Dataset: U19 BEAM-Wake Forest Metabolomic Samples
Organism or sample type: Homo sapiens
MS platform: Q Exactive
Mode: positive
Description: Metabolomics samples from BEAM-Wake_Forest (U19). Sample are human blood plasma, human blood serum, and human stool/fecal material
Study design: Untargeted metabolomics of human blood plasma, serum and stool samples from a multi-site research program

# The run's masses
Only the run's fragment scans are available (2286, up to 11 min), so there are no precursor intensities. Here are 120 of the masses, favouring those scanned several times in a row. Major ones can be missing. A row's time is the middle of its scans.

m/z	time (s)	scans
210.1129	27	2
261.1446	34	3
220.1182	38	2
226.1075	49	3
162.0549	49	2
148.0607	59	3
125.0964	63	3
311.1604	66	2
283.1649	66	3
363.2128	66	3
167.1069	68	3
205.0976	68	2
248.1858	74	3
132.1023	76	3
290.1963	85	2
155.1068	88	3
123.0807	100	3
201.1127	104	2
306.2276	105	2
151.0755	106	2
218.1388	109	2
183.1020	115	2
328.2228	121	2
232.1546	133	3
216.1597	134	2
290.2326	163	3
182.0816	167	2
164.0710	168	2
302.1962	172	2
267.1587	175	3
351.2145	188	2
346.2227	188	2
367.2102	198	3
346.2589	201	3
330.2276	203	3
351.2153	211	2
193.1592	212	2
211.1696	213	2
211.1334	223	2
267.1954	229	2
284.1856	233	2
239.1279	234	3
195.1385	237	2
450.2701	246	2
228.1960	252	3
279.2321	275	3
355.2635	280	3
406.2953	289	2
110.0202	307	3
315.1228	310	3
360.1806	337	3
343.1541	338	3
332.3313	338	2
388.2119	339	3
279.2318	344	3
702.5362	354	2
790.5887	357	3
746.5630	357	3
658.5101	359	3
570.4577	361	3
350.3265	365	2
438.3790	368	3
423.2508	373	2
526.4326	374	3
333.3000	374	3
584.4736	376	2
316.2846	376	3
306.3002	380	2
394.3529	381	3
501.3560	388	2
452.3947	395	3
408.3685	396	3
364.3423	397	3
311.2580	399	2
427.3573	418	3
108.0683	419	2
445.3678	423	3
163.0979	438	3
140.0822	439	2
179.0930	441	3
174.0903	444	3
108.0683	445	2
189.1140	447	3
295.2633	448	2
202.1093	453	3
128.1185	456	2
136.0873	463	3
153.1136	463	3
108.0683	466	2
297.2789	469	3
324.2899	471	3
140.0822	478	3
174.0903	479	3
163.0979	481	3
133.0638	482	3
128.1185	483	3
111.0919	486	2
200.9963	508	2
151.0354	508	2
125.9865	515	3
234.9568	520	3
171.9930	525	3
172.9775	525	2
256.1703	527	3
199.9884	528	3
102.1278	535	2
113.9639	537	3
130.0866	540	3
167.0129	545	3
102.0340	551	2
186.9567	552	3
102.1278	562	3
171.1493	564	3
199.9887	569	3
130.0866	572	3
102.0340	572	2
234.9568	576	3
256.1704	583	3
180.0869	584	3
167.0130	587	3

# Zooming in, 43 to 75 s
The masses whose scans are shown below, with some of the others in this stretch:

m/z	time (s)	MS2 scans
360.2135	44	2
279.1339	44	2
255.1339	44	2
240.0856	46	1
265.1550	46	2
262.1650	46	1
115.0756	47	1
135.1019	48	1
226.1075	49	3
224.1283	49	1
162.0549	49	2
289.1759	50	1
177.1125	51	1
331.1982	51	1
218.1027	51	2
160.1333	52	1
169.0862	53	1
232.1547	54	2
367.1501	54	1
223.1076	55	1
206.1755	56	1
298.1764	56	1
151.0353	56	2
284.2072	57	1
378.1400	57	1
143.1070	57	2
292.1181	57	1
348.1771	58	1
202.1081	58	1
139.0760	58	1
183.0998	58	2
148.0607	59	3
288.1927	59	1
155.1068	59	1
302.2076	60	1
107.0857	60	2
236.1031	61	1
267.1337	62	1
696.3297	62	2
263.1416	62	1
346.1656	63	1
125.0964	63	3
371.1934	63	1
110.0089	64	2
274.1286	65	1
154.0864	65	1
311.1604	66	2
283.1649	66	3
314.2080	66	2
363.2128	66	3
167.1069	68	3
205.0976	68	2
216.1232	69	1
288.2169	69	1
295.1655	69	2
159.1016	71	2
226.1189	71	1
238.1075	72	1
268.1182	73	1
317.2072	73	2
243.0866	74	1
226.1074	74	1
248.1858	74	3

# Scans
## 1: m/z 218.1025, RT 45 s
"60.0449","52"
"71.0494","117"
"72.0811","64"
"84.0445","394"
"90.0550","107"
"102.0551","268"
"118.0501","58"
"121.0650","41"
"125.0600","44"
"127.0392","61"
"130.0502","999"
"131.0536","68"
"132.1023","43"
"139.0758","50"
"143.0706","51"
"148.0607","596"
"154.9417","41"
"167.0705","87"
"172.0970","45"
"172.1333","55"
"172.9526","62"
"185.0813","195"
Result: Ion C9H16NO5+, likely [M+H]+ of C9H15NO5; structure open. (p = 0.94). Likely class: Carboxylic acids and derivatives.
Peak assignments: 60.0449: C2H6NO+ | 71.0494: C4H7O+ | 72.0811: C4H10N+ | 84.0445: C4H6NO+ | 90.0550: C3H8NO2+ | 102.0551: C4H8NO2+ | 118.0501: C4H8NO3+ | 121.0650: C8H9O+ | 125.0600: C7H9O2+ | 127.0392: C6H7O3+ | 130.0502: C5H8NO3+ | 132.1023: C6H14NO2+ | 139.0758: C8H11O2+ | 143.0706: C7H11O3+ | 148.0607: C5H10NO4+ | 172.0970: C8H14NO3+
Possible structures for C9H15NO5 [M+H]+ (probability): 2-(butanoylamino)pentanedioic acid, CCCC(=O)NC(CCC(=O)O)C(=O)O (0.41) | something else (0.59)

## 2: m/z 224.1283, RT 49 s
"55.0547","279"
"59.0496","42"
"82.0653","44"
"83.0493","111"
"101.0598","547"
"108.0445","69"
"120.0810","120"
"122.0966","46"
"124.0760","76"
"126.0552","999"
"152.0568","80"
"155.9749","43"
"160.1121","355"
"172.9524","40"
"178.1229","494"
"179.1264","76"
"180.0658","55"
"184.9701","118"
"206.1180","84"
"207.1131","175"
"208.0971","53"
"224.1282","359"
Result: Composition C12H18NO3+; not identified further. (p = 1.00).
Peak assignments: 55.0547: C4H7+ | 59.0496: C3H7O+ | 82.0653: C5H8N+ | 83.0493: C5H7O+ | 101.0598: C5H9O2+ | 108.0445: C6H6NO+ | 120.0810: C8H10N+ | 122.0966: C8H12N+ | 124.0760: C7H10NO+ | 126.0552: C6H8NO2+ | 160.1121: C11H14N+ | 178.1229: C11H16NO+ | 180.0658: C9H10NO3+ | 206.1180: C12H16NO2+ | 208.0971: C11H14NO3+ | 224.1282: C12H18NO3+ precursor

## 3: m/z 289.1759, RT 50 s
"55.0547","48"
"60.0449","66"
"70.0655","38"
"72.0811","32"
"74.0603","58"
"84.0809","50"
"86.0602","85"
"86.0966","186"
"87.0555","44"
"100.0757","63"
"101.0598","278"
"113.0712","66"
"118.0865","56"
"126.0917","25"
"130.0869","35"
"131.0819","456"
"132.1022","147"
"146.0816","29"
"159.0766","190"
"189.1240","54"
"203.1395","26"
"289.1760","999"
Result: Composition C13H25N2O5+; not identified further. (p = 0.93). Likely class: Carboxylic acids and derivatives.
Peak assignments: 55.0547: C4H7+ | 60.0449: C2H6NO+ | 70.0655: C4H8N+ | 72.0811: C4H10N+ | 74.0603: C3H8NO+ | 84.0809: C5H10N+ | 86.0602: C4H8NO+ | 86.0966: C5H12N+ | 87.0555: C3H7N2O+ | 100.0757: C5H10NO+ | 101.0598: C5H9O2+ | 113.0712: C5H9N2O+ | 118.0865: C5H12NO2+ | 126.0917: C7H12NO+ | 130.0869: C6H12NO2+ | 131.0819: C5H11N2O2+ | 132.1022: C6H14NO2+ | 146.0816: C6H12NO3+ | 159.0766: C6H11N2O3+ | 189.1240: C8H17N2O3+ | 203.1395: C9H19N2O3+ | 289.1760: C13H25N2O5+ precursor

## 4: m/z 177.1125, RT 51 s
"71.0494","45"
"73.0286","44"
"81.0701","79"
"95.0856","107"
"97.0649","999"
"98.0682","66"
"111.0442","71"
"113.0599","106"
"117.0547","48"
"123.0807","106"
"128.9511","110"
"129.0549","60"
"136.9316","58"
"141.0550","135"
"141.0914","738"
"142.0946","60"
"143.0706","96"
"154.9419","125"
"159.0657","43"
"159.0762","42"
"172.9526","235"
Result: Ion C8H17O4+, likely [M+H]+ of C8H16O4; structure open. (p = 0.93).
Peak assignments: 71.0494: C4H7O+ | 73.0286: C3H5O2+ | 81.0701: C6H9+ | 95.0856: C7H11+ | 97.0649: C6H9O+ | 111.0442: C6H7O2+ | 113.0599: C6H9O2+ | 117.0547: C5H9O3+ | 123.0807: C8H11O+ | 129.0549: C6H9O3+ | 141.0914: C8H13O2+ | 143.0706: C7H11O3+

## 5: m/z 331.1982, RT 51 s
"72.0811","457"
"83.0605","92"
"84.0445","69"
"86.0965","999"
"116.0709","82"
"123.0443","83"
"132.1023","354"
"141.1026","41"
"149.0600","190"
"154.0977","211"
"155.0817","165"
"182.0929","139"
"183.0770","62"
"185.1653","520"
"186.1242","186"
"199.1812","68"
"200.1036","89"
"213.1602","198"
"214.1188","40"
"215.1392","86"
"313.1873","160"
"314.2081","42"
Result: Ion C14H27N4O5+, likely [M+H]+ of C14H26N4O5; structure open. (p = 0.89).
Peak assignments: 72.0811: C4H10N+ | 83.0605: C4H7N2+ | 84.0445: C4H6NO+ | 86.0965: C5H12N+ | 116.0709: C5H10NO2+ | 123.0443: C7H7O2+ | 132.1023: C6H14NO2+ | 141.1026: C7H13N2O+ | 149.0600: C9H9O2+ | 154.0977: C7H12N3O+ | 155.0817: C7H11N2O2+ | 182.0929: C8H12N3O2+ | 183.0770: C8H11N2O3+ | 185.1653: C10H21N2O+ | 186.1242: C8H16N3O2+ | 199.1812: C11H23N2O+ | 200.1036: C8H14N3O3+ | 213.1602: C11H21N2O2+ | 214.1188: C9H16N3O3+ | 215.1392: C10H19N2O3+ | 313.1873: C14H25N4O4+
Possible structures for C14H26N4O5 [M+H]+ (probability): Gln-Ala-Ile, CCC(C)C(NC(=O)C(C)NC(=O)C(N)CCC(N)=O)C(=O)O (0.06) | Gln-Ala-Leu, CC(C)CC(NC(=O)C(C)NC(=O)C(N)CCC(N)=O)C(=O)O (0.05) | something else (0.89)

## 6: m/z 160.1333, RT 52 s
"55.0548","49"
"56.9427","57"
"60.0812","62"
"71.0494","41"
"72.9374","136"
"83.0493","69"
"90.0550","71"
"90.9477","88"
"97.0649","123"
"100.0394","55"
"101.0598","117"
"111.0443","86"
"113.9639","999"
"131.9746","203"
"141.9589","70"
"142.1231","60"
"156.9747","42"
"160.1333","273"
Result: Tentative composition C8H18NO2+. Some main peaks are unassigned, so the spectrum may be mixed.

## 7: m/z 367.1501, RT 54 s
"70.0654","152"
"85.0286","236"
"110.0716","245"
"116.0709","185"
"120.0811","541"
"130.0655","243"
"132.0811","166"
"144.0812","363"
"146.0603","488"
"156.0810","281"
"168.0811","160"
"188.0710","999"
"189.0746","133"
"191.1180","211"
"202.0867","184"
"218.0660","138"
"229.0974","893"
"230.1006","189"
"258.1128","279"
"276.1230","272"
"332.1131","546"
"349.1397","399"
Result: Ion C17H23N2O7+, likely [M+H]+ of C17H22N2O7; structure open. (p = 0.98).
Peak assignments: 70.0654: C4H8N+ | 85.0286: C4H5O2+ | 116.0709: C5H10NO2+ | 120.0811: C8H10N+ | 130.0655: C9H8N+ | 132.0811: C9H10N+ | 144.0812: C10H10N+ | 146.0603: C9H8NO+ | 156.0810: C11H10N+ | 168.0811: C12H10N+ | 188.0710: C11H10NO2+ | 191.1180: C11H15N2O+ | 202.0867: C12H12NO2+ | 218.0660: C8H12NO6+ | 229.0974: C13H13N2O2+ | 258.1128: C15H16NO3+ | 276.1230: C15H18NO4+ | 332.1131: C17H18NO6+ | 349.1397: C17H21N2O6+
Possible structures for C17H22N2O7 [M+H]+ (probability): 1-beta-D-Glucopyranosyl-L-tryptophan, NC(Cc1cn(C2OC(CO)C(O)C(O)C2O)c2ccccc12)C(=O)O (0.09) | Tryptophan 2-C-mannoside, NC(Cc1c(C2OC(CO)C(O)C(O)C2O)[nH]c2ccccc12)C(=O)O (0.06) | something else (0.85)

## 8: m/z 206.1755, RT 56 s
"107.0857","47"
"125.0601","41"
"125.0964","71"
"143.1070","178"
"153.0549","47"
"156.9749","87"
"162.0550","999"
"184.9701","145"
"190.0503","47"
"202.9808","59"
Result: Ion C10H24NO3+, likely [M+NH4]+ of C10H20O3; structure open. Some main peaks are unassigned, so the spectrum may be mixed.

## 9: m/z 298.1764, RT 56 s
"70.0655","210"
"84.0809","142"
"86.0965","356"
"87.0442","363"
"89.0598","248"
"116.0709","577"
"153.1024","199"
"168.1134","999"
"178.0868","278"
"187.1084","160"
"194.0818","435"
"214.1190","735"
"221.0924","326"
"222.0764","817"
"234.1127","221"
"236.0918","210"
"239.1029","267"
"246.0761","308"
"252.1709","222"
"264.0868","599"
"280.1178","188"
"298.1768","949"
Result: Tentative composition C14H24N3O4+. (p = 0.76).
Peak assignments: 70.0655: C4H8N+ | 84.0809: C5H10N+ | 86.0965: C5H12N+ | 87.0442: C4H7O2+ | 116.0709: C5H10NO2+ | 153.1024: C8H13N2O+ | 168.1134: C8H14N3O+ | 178.0868: C10H12NO2+ | 187.1084: C8H15N2O3+ | 194.0818: C10H12NO3+ | 214.1190: C9H16N3O3+ | 221.0924: C11H13N2O3+ | 234.1127: C13H16NO3+ | 239.1029: C11H15N2O4+ | 252.1709: C13H22N3O2+ | 298.1768: C14H24N3O4+ precursor

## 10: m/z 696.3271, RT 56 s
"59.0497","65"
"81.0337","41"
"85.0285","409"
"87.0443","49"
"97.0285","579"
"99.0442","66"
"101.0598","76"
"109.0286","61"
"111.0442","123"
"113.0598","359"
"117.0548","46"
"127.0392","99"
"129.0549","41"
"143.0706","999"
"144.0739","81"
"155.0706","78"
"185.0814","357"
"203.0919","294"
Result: Ion C27H54NO19+, likely [M+NH4]+ of C27H50O19; structure open. (p = 0.81).
Peak assignments: 59.0497: C3H7O+ | 81.0337: C5H5O+ | 85.0285: C4H5O2+ | 87.0443: C4H7O2+ | 97.0285: C5H5O2+ | 99.0442: C5H7O2+ | 101.0598: C5H9O2+ | 109.0286: C6H5O2+ | 111.0442: C6H7O2+ | 113.0598: C6H9O2+ | 117.0548: C5H9O3+ | 127.0392: C6H7O3+ | 129.0549: C6H9O3+ | 143.0706: C7H11O3+ | 155.0706: C8H11O3+ | 185.0814: C9H13O4+ | 203.0919: C9H15O5+

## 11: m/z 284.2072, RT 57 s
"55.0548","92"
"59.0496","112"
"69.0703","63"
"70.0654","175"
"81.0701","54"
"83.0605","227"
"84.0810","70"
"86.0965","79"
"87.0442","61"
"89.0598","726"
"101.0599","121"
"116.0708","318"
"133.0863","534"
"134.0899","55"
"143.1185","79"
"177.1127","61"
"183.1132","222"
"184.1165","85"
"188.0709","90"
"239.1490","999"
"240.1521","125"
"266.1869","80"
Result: Composition C12H30NO6+; not identified further. (p = 0.96). Likely class: Organooxygen compounds. This scan alone may not settle the call.
Peak assignments: 55.0548: C4H7+ | 59.0496: C3H7O+ | 69.0703: C5H9+ | 81.0701: C6H9+ | 87.0442: C4H7O2+ | 89.0598: C4H9O2+ | 101.0599: C5H9O2+ | 133.0863: C6H13O3+ | 239.1490: C10H23O6+

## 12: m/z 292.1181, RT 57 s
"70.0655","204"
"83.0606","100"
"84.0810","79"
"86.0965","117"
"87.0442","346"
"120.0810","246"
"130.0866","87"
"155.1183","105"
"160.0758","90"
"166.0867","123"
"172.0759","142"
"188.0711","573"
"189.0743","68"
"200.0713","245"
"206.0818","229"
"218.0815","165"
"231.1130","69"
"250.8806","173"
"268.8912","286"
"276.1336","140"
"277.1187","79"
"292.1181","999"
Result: Tentative composition C15H18NO5+. This spectrum alone may not be enough to confirm it. (p = 0.66).
Peak assignments: 70.0655: C4H8N+ | 84.0810: C5H10N+ | 86.0965: C5H12N+ | 87.0442: C4H7O2+ | 120.0810: C8H10N+ | 130.0866: C6H12NO2+ | 160.0758: C10H10NO+ | 166.0867: C9H12NO2+ | 172.0759: C11H10NO+ | 188.0711: C11H10NO2+ | 200.0713: C12H10NO2+ | 206.0818: C11H12NO3+ | 218.0815: C12H12NO3+ | 292.1181: C15H18NO5+ precursor

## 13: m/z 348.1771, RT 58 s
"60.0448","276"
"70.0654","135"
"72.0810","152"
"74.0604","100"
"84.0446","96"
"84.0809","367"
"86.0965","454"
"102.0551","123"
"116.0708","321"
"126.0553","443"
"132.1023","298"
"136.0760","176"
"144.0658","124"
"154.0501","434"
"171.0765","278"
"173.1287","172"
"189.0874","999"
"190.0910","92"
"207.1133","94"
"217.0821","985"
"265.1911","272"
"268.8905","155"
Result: Ion C14H26N3O7+, likely [M+H]+ of C14H25N3O7; structure open. (p = 0.95).
Peak assignments: 60.0448: C2H6NO+ | 70.0654: C4H8N+ | 72.0810: C4H10N+ | 74.0604: C3H8NO+ | 84.0446: C4H6NO+ | 84.0809: C5H10N+ | 86.0965: C5H12N+ | 102.0551: C4H8NO2+ | 116.0708: C5H10NO2+ | 126.0553: C6H8NO2+ | 132.1023: C6H14NO2+ | 136.0760: C8H10NO+ | 144.0658: C6H10NO3+ | 154.0501: C7H8NO3+ | 171.0765: C7H11N2O3+ | 173.1287: C8H17N2O2+ | 189.0874: C7H13N2O4+ | 207.1133: C11H15N2O2+ | 217.0821: C8H13N2O5+
Possible structures for C14H25N3O7 [M+H]+ (probability): Ser-Glu-Leu, CC(C)CC(NC(=O)C(CCC(=O)O)NC(=O)C(N)CO)C(=O)O (0.24) | Ser-Glu-Ile, CCC(C)C(NC(=O)C(CCC(=O)O)NC(=O)C(N)CO)C(=O)O (0.07) | something else (0.69)

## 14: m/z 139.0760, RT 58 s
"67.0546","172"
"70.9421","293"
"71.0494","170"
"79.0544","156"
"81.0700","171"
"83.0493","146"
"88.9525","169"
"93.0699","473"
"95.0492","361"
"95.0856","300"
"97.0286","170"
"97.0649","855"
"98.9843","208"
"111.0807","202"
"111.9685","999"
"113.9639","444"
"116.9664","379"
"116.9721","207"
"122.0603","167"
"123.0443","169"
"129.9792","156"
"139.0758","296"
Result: Tentative composition C8H11O2+. This scan alone may not settle the call. (p = 0.67).
Peak assignments: 67.0546: C5H7+ | 71.0494: C4H7O+ | 79.0544: C6H7+ | 81.0700: C6H9+ | 83.0493: C5H7O+ | 93.0699: C7H9+ | 95.0492: C6H7O+ | 95.0856: C7H11+ | 97.0286: C5H5O2+ | 97.0649: C6H9O+ | 111.0807: C7H11O+ | 123.0443: C7H7O2+ | 139.0758: C8H11O2+ precursor

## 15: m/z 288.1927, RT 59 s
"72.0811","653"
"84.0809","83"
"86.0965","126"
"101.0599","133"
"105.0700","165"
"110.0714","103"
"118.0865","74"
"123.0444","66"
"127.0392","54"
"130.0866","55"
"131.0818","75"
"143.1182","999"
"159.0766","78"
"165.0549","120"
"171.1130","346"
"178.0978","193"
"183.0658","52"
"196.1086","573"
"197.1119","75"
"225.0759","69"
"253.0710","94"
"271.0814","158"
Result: Tentatively Ala-Val-Val, CC(N)C(=O)NC(C(=O)NC(C(=O)O)C(C)C)C(C)C or a related isomer (C13H25N3O4, [M+H]+). (p = 0.55).
Peak assignments: 72.0811: C4H10N+ | 84.0809: C5H10N+ | 86.0965: C5H12N+ | 101.0599: C5H9O2+ | 105.0700: C8H9+ | 110.0714: C5H8N3+ | 118.0865: C5H12NO2+ | 123.0444: C7H7O2+ | 127.0392: C6H7O3+ | 130.0866: C6H12NO2+ | 131.0818: C5H11N2O2+ | 143.1182: C7H15N2O+ | 159.0766: C6H11N2O3+ | 171.1130: C8H15N2O2+

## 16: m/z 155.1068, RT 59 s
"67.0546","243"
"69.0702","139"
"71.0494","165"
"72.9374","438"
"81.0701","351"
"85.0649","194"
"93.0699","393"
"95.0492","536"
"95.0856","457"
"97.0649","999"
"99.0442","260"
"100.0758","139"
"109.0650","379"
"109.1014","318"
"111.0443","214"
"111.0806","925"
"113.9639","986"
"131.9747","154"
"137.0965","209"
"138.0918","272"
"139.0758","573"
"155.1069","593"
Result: Ion C9H15O2+, likely [M+H]+ of C9H14O2; structure open. (p = 0.96).
Peak assignments: 67.0546: C5H7+ | 69.0702: C5H9+ | 71.0494: C4H7O+ | 81.0701: C6H9+ | 85.0649: C5H9O+ | 93.0699: C7H9+ | 95.0492: C6H7O+ | 95.0856: C7H11+ | 97.0649: C6H9O+ | 99.0442: C5H7O2+ | 109.0650: C7H9O+ | 109.1014: C8H13+ | 111.0443: C6H7O2+ | 111.0806: C7H11O+ | 137.0965: C9H13O+ | 139.0758: C8H11O2+ | 155.1069: C9H15O2+ precursor
Possible structures for C9H14O2 [M+H]+ (probability): 4-methyloct-3-ene-2,7-dione, CC(=O)C=C(C)CCC(C)=O (0.06) | 3-methyloct-3-ene-2,7-dione, CC(=O)CCC=C(C)C(C)=O (0.06) | something else (0.88)

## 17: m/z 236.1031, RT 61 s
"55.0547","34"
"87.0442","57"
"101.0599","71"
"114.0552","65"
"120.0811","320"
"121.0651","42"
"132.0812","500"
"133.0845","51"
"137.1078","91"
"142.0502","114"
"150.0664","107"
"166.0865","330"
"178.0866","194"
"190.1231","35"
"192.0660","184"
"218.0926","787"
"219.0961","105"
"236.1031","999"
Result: Composition C11H14N3O3+; not identified further. (p = 0.93).
Peak assignments: 55.0547: C4H7+ | 87.0442: C4H7O2+ | 101.0599: C5H9O2+ | 114.0552: C5H8NO2+ | 120.0811: C8H10N+ | 121.0651: C8H9O+ | 132.0812: C9H10N+ | 137.1078: C8H13N2+ | 142.0502: C6H8NO3+ | 150.0664: C7H8N3O+ | 166.0865: C9H12NO2+ | 178.0866: C10H12NO2+ | 192.0660: C10H10NO3+ | 218.0926: C11H12N3O2+ | 236.1031: C11H14N3O3+ precursor

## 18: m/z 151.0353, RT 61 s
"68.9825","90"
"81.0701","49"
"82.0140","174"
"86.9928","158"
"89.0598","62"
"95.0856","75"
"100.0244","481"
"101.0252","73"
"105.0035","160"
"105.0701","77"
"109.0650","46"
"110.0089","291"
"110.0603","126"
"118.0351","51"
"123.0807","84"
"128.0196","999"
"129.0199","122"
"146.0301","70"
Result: Probably not a sample metabolite as such: magnesium adduct ion, MgC5H7N2O2+. (p = 0.79)

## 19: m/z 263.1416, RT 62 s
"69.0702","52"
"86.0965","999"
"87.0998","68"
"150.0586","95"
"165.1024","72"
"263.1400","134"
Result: [M+H]+ of C11H22N2O3S. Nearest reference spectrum H-Ile-Met-OH, CCC(C)C(N)C(=O)NC(CCSC)C(=O)O; the fit is partial, so an isomer is as likely. The spectrum does not separate it from Leu-met (CSCCC(NC(=O)C(N)CC(C)C)C(=O)O). (Organic acids and derivatives > Carboxylic acids and derivatives).
Peak assignments: 69.0702: C5H9+ | 86.0965: C5H12N+ | 150.0586: C5H12NO2S+ | 263.1400: C11H23N2O3S+ precursor

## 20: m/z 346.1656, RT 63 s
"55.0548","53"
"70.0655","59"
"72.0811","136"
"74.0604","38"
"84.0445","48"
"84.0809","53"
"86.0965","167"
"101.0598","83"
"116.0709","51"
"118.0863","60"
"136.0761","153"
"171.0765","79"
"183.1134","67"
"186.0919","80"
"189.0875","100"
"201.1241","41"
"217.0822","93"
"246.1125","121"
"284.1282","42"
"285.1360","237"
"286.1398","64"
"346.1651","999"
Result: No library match. Candidate ion formulas, none certain: C19H24NO5+ 0.27. Low-mass fragments fit 171.0765 C7H11N2O3+, 136.0761 C8H10NO+, 118.0863 C5H12NO2+, 116.0709 C5H10NO2+, 101.0598 C5H9O2+, 86.0965 C5H12N+, 84.0809 C5H10N+, 84.0445 C4H6NO+, 74.0604 C3H8NO+, 72.0811 C4H10N+, 70.0655 C4H8N+, 55.0548 C4H7+.

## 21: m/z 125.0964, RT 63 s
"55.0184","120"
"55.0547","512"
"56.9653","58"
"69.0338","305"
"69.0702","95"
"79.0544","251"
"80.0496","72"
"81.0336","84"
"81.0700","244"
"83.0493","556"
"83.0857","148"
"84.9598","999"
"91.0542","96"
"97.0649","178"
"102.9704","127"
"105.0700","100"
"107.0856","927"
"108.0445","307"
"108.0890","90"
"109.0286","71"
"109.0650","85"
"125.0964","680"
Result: Ion C8H13O+, likely [M+H]+ of C8H12O; structure open. (p = 0.75).
Peak assignments: 55.0184: C3H3O+ | 55.0547: C4H7+ | 69.0338: C4H5O+ | 69.0702: C5H9+ | 79.0544: C6H7+ | 81.0336: C5H5O+ | 81.0700: C6H9+ | 83.0493: C5H7O+ | 83.0857: C6H11+ | 91.0542: C7H7+ | 97.0649: C6H9O+ | 107.0856: C8H11+ | 109.0650: C7H9O+ | 125.0964: C8H13O+ precursor
Possible structures for C8H12O [M+H]+ (probability): 3,5-Dimethyl-2-cyclohexen-1-one, CC1=CC(=O)CC(C)C1 (0.04) | 3,4-dimethylcyclohex-2-en-1-one, CC1=CC(=O)CCC1C (0.04) | 2,5-dimethylcyclohex-2-en-1-one, CC1=CCC(C)CC1=O (0.04) | something else (0.88)

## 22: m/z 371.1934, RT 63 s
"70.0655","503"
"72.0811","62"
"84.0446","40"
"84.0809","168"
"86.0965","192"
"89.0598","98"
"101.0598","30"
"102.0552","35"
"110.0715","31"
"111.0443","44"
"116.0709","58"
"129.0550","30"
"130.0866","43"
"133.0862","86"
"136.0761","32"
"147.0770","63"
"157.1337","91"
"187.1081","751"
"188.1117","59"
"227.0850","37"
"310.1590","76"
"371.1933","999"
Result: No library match. Candidate ion formulas, none certain: C16H27N4O6+ 0.65. If right, neutral C16H26N4O6, [M+H]+. Under C16H27N4O6+: peaks explained: 187.1081 C8H15N2O3+, 157.1337 C8H17N2O+, 147.0770 C5H11N2O3+, 136.0761 C8H10NO+, 133.0862 C6H13O3+, 130.0866 C6H12NO2+, 129.0550 C6H9O3+, 116.0709 C5H10NO2+, 111.0443 C6H7O2+, 110.0715 C5H8N3+, 102.0552 C4H8NO2+, 101.0598 C5H9O2+, 89.0598 C4H9O2+, 86.0965 C5H12N+, 84.0809 C5H10N+, 84.0446 C4H6NO+, 72.0811 C4H10N+, 70.0655 C4H8N+.

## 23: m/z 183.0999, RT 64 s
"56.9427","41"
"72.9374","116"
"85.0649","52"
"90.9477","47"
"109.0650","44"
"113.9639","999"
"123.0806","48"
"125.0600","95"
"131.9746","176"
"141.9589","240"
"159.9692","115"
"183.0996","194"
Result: Reads as inorganic or metal-containing ion. This scan alone may not settle the call. (p = 0.78)

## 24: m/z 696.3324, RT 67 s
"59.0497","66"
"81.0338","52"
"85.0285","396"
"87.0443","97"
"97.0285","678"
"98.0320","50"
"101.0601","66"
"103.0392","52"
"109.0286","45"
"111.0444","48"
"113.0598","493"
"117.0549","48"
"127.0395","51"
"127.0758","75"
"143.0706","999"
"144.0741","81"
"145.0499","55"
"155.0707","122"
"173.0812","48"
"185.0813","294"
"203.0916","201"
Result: Ion C27H54NO19+, likely [M+NH4]+ of C27H50O19; structure open. (p = 0.80).
Peak assignments: 59.0497: C3H7O+ | 81.0338: C5H5O+ | 85.0285: C4H5O2+ | 87.0443: C4H7O2+ | 97.0285: C5H5O2+ | 101.0601: C5H9O2+ | 103.0392: C4H7O3+ | 109.0286: C6H5O2+ | 111.0444: C6H7O2+ | 113.0598: C6H9O2+ | 117.0549: C5H9O3+ | 127.0395: C6H7O3+ | 127.0758: C7H11O2+ | 143.0706: C7H11O3+ | 145.0499: C6H9O4+ | 155.0707: C8H11O3+ | 173.0812: C8H13O4+ | 185.0813: C9H13O4+ | 203.0916: C9H15O5+

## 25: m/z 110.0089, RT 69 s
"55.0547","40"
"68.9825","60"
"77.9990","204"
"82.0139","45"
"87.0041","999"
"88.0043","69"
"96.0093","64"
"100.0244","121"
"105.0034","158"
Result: Probably not a sample metabolite as such: magnesium adduct ion, MgC3H4NO2+. (p = 0.94)

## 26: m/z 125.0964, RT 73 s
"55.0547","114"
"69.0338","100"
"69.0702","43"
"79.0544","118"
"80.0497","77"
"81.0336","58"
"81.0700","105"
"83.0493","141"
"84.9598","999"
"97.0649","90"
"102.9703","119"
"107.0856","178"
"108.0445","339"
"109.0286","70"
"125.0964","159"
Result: Ion C8H13O+, likely [M+H]+ of C8H12O; structure open. Some main peaks are unassigned, so the spectrum may be mixed.

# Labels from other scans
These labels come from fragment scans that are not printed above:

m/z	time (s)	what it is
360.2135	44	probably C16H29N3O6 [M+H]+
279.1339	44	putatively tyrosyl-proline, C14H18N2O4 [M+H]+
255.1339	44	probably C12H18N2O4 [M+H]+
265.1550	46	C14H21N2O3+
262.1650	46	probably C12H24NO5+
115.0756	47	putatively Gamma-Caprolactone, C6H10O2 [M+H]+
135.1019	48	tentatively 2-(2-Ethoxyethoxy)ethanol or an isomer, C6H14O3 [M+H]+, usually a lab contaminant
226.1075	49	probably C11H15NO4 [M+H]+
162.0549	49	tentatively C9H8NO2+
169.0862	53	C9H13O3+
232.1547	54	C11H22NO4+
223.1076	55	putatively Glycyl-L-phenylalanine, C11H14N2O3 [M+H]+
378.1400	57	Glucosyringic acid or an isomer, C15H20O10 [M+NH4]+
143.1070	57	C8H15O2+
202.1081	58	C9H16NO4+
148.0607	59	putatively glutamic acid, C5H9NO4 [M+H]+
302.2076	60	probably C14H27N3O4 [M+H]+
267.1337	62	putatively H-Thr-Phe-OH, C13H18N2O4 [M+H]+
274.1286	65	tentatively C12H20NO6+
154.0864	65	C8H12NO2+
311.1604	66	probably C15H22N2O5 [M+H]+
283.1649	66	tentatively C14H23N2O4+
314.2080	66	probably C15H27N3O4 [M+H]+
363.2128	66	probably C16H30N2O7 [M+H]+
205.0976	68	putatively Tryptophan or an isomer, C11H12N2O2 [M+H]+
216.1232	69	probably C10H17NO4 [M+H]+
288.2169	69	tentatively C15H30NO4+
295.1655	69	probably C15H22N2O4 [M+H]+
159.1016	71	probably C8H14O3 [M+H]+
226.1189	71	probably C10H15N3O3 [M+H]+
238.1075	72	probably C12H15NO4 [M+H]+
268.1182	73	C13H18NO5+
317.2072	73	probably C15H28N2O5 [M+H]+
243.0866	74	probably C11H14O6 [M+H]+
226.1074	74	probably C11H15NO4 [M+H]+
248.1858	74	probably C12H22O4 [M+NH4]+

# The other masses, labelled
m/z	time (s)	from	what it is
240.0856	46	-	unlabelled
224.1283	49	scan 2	C12H18NO3+
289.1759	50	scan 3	C13H25N2O5+
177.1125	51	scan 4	probably C8H16O4 [M+H]+
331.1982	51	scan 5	probably C14H26N4O5 [M+H]+
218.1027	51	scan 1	probably C9H15NO5 [M+H]+
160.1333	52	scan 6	tentatively C8H18NO2+ (the spectrum may be mixed)
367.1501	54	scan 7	probably C17H22N2O7 [M+H]+
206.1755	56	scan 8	probably C10H20O3 [M+NH4]+ (the spectrum may be mixed)
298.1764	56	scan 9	tentatively C14H24N3O4+
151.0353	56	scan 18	probably a magnesium adduct ion
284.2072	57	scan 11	probably C12H30NO6+
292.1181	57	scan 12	tentatively C15H18NO5+
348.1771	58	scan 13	probably C14H25N3O7 [M+H]+
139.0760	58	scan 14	tentatively C8H11O2+
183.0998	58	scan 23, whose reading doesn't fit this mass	unlabelled
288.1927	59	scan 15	tentatively Ala-Val-Val or an isomer, C13H25N3O4 [M+H]+
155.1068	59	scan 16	probably C9H14O2 [M+H]+
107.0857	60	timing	probably [M+H-H2O]+ of the molecule that gives 125.0964 (C8H12O)
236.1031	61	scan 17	C11H14N3O3+
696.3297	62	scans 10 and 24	probably C27H50O19 [M+NH4]+
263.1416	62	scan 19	tentatively H-Ile-Met-OH or an isomer, C11H22N2O3S [M+H]+
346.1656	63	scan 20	unlabelled
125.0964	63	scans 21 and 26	probably C8H12O [M+H]+
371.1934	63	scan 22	unlabelled
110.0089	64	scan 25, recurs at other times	probably a magnesium adduct ion (perhaps background, or a peak's tail)
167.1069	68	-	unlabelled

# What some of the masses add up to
- At 63 s, 2 masses probably come from one molecule, C8H12O: 125.0964 [M+H]+ and 107.0857 [M+H-H2O]+.